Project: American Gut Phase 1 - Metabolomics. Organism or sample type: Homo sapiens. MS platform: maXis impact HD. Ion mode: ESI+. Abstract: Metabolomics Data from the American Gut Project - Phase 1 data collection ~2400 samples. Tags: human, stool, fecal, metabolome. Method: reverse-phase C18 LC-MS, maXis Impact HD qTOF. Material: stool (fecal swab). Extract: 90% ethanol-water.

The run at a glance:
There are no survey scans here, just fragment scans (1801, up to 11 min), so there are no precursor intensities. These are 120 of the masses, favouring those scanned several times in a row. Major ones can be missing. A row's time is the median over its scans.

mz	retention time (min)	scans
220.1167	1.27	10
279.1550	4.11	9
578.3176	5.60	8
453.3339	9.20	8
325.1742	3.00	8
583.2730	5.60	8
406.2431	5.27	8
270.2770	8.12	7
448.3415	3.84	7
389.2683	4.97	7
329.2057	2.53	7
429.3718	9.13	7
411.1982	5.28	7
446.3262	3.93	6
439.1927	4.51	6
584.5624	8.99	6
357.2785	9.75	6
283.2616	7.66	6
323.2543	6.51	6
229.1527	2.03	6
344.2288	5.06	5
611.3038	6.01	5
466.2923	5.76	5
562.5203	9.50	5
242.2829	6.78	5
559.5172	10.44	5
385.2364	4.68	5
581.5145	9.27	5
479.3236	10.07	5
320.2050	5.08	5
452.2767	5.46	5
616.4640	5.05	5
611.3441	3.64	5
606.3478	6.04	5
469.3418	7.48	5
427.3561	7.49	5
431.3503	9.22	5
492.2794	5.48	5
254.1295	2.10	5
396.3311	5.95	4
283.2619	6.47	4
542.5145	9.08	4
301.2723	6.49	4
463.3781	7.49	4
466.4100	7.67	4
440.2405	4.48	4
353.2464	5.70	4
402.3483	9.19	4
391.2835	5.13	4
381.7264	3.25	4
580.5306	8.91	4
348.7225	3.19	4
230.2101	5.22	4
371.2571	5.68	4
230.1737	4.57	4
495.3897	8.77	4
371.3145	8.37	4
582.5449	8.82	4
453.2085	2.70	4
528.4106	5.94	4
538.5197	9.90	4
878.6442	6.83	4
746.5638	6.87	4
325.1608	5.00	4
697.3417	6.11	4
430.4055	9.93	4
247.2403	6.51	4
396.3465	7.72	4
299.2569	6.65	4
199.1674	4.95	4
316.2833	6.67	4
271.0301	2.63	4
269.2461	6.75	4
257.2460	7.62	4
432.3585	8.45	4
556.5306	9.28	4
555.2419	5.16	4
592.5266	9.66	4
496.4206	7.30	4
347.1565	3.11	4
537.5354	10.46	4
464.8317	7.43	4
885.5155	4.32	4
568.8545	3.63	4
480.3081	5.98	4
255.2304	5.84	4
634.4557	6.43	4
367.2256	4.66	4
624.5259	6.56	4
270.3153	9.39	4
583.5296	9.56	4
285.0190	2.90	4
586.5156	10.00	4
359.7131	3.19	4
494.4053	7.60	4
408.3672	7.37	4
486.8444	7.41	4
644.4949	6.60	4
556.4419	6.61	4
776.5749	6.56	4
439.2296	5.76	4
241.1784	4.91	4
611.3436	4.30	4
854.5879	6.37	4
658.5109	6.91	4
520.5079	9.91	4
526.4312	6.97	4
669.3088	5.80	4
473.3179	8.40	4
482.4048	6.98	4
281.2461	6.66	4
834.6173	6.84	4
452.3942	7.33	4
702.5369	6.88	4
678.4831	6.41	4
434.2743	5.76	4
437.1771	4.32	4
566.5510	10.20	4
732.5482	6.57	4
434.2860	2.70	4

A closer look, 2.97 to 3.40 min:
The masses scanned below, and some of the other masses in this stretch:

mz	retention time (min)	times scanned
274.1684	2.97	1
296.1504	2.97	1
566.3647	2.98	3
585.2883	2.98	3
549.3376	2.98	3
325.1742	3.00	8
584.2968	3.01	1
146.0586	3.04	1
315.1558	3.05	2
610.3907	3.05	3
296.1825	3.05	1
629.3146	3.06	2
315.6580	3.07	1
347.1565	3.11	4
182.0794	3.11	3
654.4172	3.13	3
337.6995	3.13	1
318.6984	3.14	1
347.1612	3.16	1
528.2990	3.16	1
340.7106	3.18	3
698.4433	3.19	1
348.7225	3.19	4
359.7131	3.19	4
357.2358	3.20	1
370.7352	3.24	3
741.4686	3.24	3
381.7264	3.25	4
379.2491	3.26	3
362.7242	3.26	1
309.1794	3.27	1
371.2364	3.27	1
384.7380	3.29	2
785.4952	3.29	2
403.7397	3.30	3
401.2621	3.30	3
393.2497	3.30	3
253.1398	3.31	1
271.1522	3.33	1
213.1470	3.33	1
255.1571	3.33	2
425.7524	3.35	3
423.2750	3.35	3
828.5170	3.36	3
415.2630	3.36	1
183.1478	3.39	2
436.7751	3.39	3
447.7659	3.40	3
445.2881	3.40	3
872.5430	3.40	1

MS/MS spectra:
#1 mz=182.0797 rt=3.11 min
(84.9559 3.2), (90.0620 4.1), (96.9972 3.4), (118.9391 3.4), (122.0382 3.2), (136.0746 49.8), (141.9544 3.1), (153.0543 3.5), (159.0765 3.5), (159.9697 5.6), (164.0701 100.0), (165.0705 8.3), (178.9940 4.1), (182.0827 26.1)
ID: C9H12NO3+; most likely C9H11NO3 as [M+H]+. No structure assigned.
Annotated peaks:
  136.0746 = C8H10NO+ loss of CH2O2
  164.0701 = C9H10NO2+ loss of H2O

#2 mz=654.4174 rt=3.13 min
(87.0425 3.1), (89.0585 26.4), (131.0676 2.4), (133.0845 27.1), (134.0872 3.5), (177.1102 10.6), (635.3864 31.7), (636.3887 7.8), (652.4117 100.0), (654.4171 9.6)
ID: Tentatively HO-PEG14-OH, OCCOCCOCCOCCOCCOCCOCCOCCOCCOCCOCCOCCOCCOCCO (C28H58O15, [M+NH4]+). What was isolated is the M+2 isotope of that ion.

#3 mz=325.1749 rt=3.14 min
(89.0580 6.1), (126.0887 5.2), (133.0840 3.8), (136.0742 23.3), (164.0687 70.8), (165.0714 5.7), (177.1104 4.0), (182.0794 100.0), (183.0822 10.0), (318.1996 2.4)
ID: Tentative composition C16H25N2O5+. This ion alone may not settle the call.
Annotated peaks:
  89.0580 = C4H9O2+
  126.0887 = C7H12NO+
  136.0742 = C8H10NO+
  164.0687 = C9H10NO2+
  177.1104 = C8H17O4+
  182.0794 = C9H12NO3+

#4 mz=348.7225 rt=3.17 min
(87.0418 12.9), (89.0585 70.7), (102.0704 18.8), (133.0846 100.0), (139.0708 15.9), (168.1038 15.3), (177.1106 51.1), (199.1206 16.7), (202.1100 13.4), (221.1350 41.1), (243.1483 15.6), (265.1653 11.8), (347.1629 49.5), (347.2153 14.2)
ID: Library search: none. Formula: undetermined. Fragments with one fitting formula: 89.0585 C4H9O2+, 87.0418 C4H7O2+. Commonly read as 89.0585 (polyethylene glycol unit), though other structures fit.

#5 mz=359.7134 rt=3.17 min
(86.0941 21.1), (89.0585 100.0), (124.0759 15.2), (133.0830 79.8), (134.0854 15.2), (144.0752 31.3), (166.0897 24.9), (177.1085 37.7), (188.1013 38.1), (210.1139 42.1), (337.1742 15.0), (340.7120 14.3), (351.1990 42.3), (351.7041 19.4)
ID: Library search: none. Formula: undetermined. Fragments with one fitting formula: 124.0759 C7H10NO+, 89.0585 C4H9O2+, 86.0941 C5H12N+. Commonly read as 89.0585 (polyethylene glycol unit), 86.0941 (leucine or isoleucine immonium), though other structures fit.

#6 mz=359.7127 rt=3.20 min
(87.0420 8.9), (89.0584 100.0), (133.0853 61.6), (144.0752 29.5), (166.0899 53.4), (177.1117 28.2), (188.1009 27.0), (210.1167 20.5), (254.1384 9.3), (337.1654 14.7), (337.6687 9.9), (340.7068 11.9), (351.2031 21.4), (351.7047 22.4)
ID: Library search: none. Formula: undetermined. Fragments with one fitting formula: 89.0584 C4H9O2+, 87.0420 C4H7O2+. Commonly read as 89.0584 (polyethylene glycol unit), though other structures fit.

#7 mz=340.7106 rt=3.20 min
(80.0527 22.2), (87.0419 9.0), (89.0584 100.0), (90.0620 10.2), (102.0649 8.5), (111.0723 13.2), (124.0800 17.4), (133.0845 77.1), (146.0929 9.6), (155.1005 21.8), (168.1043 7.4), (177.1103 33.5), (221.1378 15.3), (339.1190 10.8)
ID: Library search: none. Formula: undetermined. Fragments with one fitting formula: 89.0584 C4H9O2+, 87.0419 C4H7O2+. Commonly read as 89.0584 (polyethylene glycol unit), though other structures fit.

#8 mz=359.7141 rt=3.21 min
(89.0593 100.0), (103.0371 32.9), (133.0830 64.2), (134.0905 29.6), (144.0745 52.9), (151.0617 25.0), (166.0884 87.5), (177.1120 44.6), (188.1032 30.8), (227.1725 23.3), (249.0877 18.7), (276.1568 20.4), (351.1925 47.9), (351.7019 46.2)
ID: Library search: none. Formula: undetermined. Fragments with one fitting formula: 103.0371 C4H7O3+, 89.0593 C4H9O2+. Commonly read as 89.0593 (polyethylene glycol unit), though other structures fit.

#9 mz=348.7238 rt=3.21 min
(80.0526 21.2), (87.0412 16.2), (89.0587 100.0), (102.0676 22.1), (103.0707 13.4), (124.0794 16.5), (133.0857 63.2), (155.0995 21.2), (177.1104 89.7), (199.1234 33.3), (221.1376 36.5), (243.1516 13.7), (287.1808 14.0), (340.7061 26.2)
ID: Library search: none. Formula: undetermined. Fragments with one fitting formula: 89.0587 C4H9O2+. Commonly read as 89.0587 (polyethylene glycol unit), though other structures fit.

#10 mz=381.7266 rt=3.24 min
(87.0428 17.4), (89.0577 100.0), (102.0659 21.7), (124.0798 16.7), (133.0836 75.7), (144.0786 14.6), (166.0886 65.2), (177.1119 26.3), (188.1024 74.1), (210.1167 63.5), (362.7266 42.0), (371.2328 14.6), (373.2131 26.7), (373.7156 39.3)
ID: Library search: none. Formula: undetermined. Fragments with one fitting formula: 89.0577 C4H9O2+, 87.0428 C4H7O2+. Commonly read as 89.0577 (polyethylene glycol unit), though other structures fit.

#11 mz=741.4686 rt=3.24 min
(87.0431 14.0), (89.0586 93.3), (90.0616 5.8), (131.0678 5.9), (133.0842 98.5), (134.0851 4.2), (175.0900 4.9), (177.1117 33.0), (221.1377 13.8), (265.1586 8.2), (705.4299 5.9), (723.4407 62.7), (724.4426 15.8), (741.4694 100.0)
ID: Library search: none. Formula: undetermined. Fragments with one fitting formula: 89.0586 C4H9O2+, 87.0431 C4H7O2+. Commonly read as 89.0586 (polyethylene glycol unit), though other structures fit.

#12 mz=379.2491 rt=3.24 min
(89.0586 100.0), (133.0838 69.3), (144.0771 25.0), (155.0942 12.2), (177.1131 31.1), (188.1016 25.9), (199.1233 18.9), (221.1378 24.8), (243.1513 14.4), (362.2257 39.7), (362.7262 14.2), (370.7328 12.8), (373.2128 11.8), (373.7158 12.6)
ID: Tentative composition C22H35O5+. This scan alone may not settle the call.

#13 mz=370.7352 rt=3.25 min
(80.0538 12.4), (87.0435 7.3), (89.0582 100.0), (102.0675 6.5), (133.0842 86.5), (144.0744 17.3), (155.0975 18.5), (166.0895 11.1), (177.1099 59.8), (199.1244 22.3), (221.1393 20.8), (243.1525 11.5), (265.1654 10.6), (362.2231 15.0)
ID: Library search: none. Formula: undetermined. Fragments with one fitting formula: 89.0582 C4H9O2+, 87.0435 C4H7O2+. Commonly read as 89.0582 (polyethylene glycol unit), though other structures fit.

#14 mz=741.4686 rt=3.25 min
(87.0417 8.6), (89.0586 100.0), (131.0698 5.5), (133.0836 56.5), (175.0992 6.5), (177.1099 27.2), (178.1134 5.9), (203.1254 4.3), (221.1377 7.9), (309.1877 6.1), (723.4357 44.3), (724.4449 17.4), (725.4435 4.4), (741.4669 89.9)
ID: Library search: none. Formula: undetermined. Losses from the precursor: NH3 to 724.4449. Fragments with one fitting formula: 89.0586 C4H9O2+, 87.0417 C4H7O2+. Commonly read as 89.0586 (polyethylene glycol unit), though other structures fit.

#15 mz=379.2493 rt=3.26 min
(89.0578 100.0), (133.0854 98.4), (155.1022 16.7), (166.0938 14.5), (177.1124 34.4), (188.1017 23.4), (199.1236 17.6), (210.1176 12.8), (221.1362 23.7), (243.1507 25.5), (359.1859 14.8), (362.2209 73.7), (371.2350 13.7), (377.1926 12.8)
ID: Tentative composition C22H35O5+. This scan alone may not settle the call.

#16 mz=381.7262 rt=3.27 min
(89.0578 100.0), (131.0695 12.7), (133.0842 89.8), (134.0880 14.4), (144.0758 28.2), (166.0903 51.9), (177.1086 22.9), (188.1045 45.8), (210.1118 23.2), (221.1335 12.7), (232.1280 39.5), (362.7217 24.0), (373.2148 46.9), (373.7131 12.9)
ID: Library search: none. Formula: undetermined. Fragments with one fitting formula: 89.0578 C4H9O2+. Commonly read as 89.0578 (polyethylene glycol unit), though other structures fit.

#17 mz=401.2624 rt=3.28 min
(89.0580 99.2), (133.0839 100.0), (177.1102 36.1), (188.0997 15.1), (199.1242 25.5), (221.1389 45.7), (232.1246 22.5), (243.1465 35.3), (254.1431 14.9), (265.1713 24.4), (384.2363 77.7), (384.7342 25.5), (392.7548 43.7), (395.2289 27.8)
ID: Tentative composition C20H37N2O6+. This scan alone may not settle the call.
Annotated peaks:
  89.0580 = C4H9O2+
  133.0839 = C6H13O3+
  177.1102 = C8H17O4+
  265.1713 = C11H25N2O5+
  384.2363 = C20H34NO6+ loss of NH3

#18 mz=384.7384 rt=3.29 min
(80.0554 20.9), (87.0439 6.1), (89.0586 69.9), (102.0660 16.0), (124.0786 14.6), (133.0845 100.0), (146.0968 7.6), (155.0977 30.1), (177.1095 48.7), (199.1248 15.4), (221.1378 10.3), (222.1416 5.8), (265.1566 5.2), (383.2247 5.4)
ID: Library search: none. Formula: undetermined. Fragments with one fitting formula: 89.0586 C4H9O2+, 87.0439 C4H7O2+. Commonly read as 89.0586 (polyethylene glycol unit), though other structures fit.

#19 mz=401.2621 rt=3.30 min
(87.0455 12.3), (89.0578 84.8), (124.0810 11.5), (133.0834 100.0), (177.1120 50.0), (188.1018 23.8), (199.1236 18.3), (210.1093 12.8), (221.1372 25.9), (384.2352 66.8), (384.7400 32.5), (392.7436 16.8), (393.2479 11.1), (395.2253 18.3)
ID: Tentative composition C20H37N2O6+. This scan alone may not settle the call.
Annotated peaks:
  89.0578 = C4H9O2+
  133.0834 = C6H13O3+
  177.1120 = C8H17O4+
  210.1093 = C11H16NO3+
  221.1372 = C10H21O5+
  384.2352 = C20H34NO6+ loss of NH3

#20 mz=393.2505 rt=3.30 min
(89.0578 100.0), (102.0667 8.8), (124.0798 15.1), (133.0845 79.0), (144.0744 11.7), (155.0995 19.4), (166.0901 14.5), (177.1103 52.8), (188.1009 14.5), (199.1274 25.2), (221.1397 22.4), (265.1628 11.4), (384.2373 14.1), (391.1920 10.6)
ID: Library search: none. Formula: undetermined. Fragments with one fitting formula: 89.0578 C4H9O2+. Commonly read as 89.0578 (polyethylene glycol unit), though other structures fit.

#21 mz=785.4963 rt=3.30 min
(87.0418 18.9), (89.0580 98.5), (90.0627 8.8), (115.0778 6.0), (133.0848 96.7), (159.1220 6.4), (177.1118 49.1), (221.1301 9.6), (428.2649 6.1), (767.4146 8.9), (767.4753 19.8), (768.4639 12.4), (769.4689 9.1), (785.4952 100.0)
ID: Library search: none. Formula: undetermined. Losses from the precursor: NH3 to 768.4639. Fragments with one fitting formula: 89.0580 C4H9O2+, 87.0418 C4H7O2+. Commonly read as 89.0580 (polyethylene glycol unit), though other structures fit.

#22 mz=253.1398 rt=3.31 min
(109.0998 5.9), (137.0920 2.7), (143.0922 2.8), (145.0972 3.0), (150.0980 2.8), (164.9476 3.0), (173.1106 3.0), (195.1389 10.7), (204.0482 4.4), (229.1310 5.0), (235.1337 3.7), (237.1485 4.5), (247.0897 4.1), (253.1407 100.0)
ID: Tentative composition C12H22NaO4+. This scan alone may not settle the call.

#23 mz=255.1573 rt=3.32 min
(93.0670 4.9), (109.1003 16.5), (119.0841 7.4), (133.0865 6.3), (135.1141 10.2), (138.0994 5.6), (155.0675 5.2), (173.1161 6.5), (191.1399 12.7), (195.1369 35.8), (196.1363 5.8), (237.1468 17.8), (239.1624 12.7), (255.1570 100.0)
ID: Tentative composition C14H23O4+.
Candidates for C14H22O4 [M+H]+, with the chance of each:
  CC1CCC2C(C)(O)OC3OC4(C)CCC1C32O4: 0.10
  none of these: 0.90
Annotated peaks:
  109.1003 = C8H13+
  119.0841 = C9H11+
  135.1141 = C10H15+
  155.0675 = C8H11O3+
  173.1161 = C9H17O3+ loss of C5H6O
  191.1399 = C13H19O+ loss of CH2O2 + H2O
  195.1369 = C12H19O2+ loss of C2H4O2
  237.1468 = C14H21O3+ loss of H2O
  255.1570 = C14H23O4+ precursor

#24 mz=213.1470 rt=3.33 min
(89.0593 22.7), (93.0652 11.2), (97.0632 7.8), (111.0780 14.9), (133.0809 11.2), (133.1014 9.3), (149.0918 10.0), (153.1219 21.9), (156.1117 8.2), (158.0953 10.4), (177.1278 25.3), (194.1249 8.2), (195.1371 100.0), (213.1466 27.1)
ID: C12H21O3+; most likely C12H20O3 as [M+H]+. No structure assigned.
Annotated peaks:
  97.0632 = C6H9O+
  111.0780 = C7H11O+
  133.1014 = C10H13+
  195.1371 = C12H19O2+ loss of H2O
  213.1466 = C12H21O3+ precursor

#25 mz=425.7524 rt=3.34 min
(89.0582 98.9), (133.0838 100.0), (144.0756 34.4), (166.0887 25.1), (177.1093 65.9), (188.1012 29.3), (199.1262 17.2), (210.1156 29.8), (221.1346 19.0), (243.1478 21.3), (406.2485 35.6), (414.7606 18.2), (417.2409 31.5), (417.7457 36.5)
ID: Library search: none. Formula: undetermined. Fragments with one fitting formula: 89.0582 C4H9O2+. Commonly read as 89.0582 (polyethylene glycol unit), though other structures fit.

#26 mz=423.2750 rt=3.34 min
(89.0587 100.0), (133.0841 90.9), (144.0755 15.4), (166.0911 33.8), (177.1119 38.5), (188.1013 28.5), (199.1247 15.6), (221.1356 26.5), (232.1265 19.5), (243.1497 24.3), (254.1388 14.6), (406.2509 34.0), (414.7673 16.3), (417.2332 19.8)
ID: Tentative composition C24H39O6+. This scan alone may not settle the call.
Candidates for C24H38O6 [M+H]+, with the chance of each:
  CC(CCC(=O)O)C1CCC2C3C(O)CC4CC(O)CCC4(C)C3C(=O)C(O)C12C: 0.09
  CC(CCC(=O)O)C1CCC2C3C(=O)C(O)C4CC(O)CCC4(C)C3CC(O)C12C: 0.04
  none of these: 0.87

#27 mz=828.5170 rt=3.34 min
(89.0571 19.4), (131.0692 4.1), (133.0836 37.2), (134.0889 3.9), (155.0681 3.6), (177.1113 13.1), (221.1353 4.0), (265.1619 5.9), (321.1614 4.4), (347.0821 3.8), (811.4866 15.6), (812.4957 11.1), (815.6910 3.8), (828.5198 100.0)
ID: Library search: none. Formula: undetermined. Losses from the precursor: NH3 to 811.4866. Fragments with one fitting formula: 89.0571 C4H9O2+. Commonly read as 89.0571 (polyethylene glycol unit), though other structures fit.

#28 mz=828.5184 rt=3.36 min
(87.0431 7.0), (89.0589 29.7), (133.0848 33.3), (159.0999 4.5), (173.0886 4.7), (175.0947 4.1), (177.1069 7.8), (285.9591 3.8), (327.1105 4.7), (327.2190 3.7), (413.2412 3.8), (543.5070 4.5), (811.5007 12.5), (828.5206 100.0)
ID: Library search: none. Formula: undetermined. Fragments with one fitting formula: 89.0589 C4H9O2+, 87.0431 C4H7O2+. Commonly read as 89.0589 (polyethylene glycol unit), though other structures fit.

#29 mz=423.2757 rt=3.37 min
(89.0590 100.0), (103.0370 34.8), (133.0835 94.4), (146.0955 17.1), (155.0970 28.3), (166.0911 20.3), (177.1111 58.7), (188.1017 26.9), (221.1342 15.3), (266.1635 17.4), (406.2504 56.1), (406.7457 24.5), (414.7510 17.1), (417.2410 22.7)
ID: Tentative composition C24H39O6+. This scan alone may not settle the call.
Candidates for C24H38O6 [M+H]+, with the chance of each:
  CC(CCC(=O)O)C1CCC2C3C(O)CC4CC(O)CCC4(C)C3C(=O)C(O)C12C: 0.09
  CC(CCC(=O)O)C1CCC2C3C(=O)C(O)C4CC(O)CCC4(C)C3CC(O)C12C: 0.04
  none of these: 0.87
Annotated peaks:
  103.0370 = C4H7O3+
  221.1342 = C10H21O5+

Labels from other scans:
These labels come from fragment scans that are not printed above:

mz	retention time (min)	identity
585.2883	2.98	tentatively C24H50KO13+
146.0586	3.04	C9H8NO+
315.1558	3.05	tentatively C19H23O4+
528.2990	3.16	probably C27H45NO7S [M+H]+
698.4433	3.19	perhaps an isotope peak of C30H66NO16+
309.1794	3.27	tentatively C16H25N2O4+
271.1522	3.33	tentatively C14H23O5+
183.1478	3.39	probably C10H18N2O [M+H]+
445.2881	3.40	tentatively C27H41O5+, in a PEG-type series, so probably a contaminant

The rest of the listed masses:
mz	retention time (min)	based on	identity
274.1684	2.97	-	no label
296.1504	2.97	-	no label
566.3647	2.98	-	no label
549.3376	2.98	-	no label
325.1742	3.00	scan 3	tentatively C16H25N2O5+
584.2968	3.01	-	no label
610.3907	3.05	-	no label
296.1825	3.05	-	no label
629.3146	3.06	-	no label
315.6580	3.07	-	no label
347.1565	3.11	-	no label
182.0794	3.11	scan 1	probably C9H11NO3 [M+H]+
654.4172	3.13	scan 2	perhaps an isotope peak of C28H62NO15+
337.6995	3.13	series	likely a PEG-type polymer or detergent, one of a series 44.026 Da apart in neutral mass
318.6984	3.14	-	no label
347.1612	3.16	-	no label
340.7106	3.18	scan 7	no label
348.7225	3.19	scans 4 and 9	no label
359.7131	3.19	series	likely a PEG-type polymer or detergent, one of a series 44.026 Da apart in neutral mass
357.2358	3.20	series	likely a PEG-type polymer or detergent, one of a series 44.026 Da apart in neutral mass
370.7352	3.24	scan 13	no label
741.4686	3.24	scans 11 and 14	no label
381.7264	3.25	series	likely a PEG-type polymer or detergent, one of a series 44.026 Da apart in neutral mass
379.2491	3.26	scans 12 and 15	tentatively C22H35O5+, in a PEG-type series, so probably a contaminant
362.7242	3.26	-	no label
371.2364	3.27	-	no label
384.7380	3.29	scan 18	no label
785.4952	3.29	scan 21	no label
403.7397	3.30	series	likely a PEG-type polymer or detergent, one of a series 44.026 Da apart in neutral mass
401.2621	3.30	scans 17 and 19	tentatively C20H37N2O6+
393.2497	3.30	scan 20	no label
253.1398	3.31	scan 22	tentatively C12H22NaO4+
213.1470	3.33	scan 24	probably C12H20O3 [M+H]+
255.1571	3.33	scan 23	tentatively C14H23O4+
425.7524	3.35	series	likely a PEG-type polymer or detergent, one of a series 44.026 Da apart in neutral mass
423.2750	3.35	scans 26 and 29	tentatively C24H39O6+, in a PEG-type series, so probably a contaminant
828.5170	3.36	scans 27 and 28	no label
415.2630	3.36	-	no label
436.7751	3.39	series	likely a PEG-type polymer or detergent, one of a series 44.026 Da apart in neutral mass
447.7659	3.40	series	likely a PEG-type polymer or detergent, one of a series 44.026 Da apart in neutral mass
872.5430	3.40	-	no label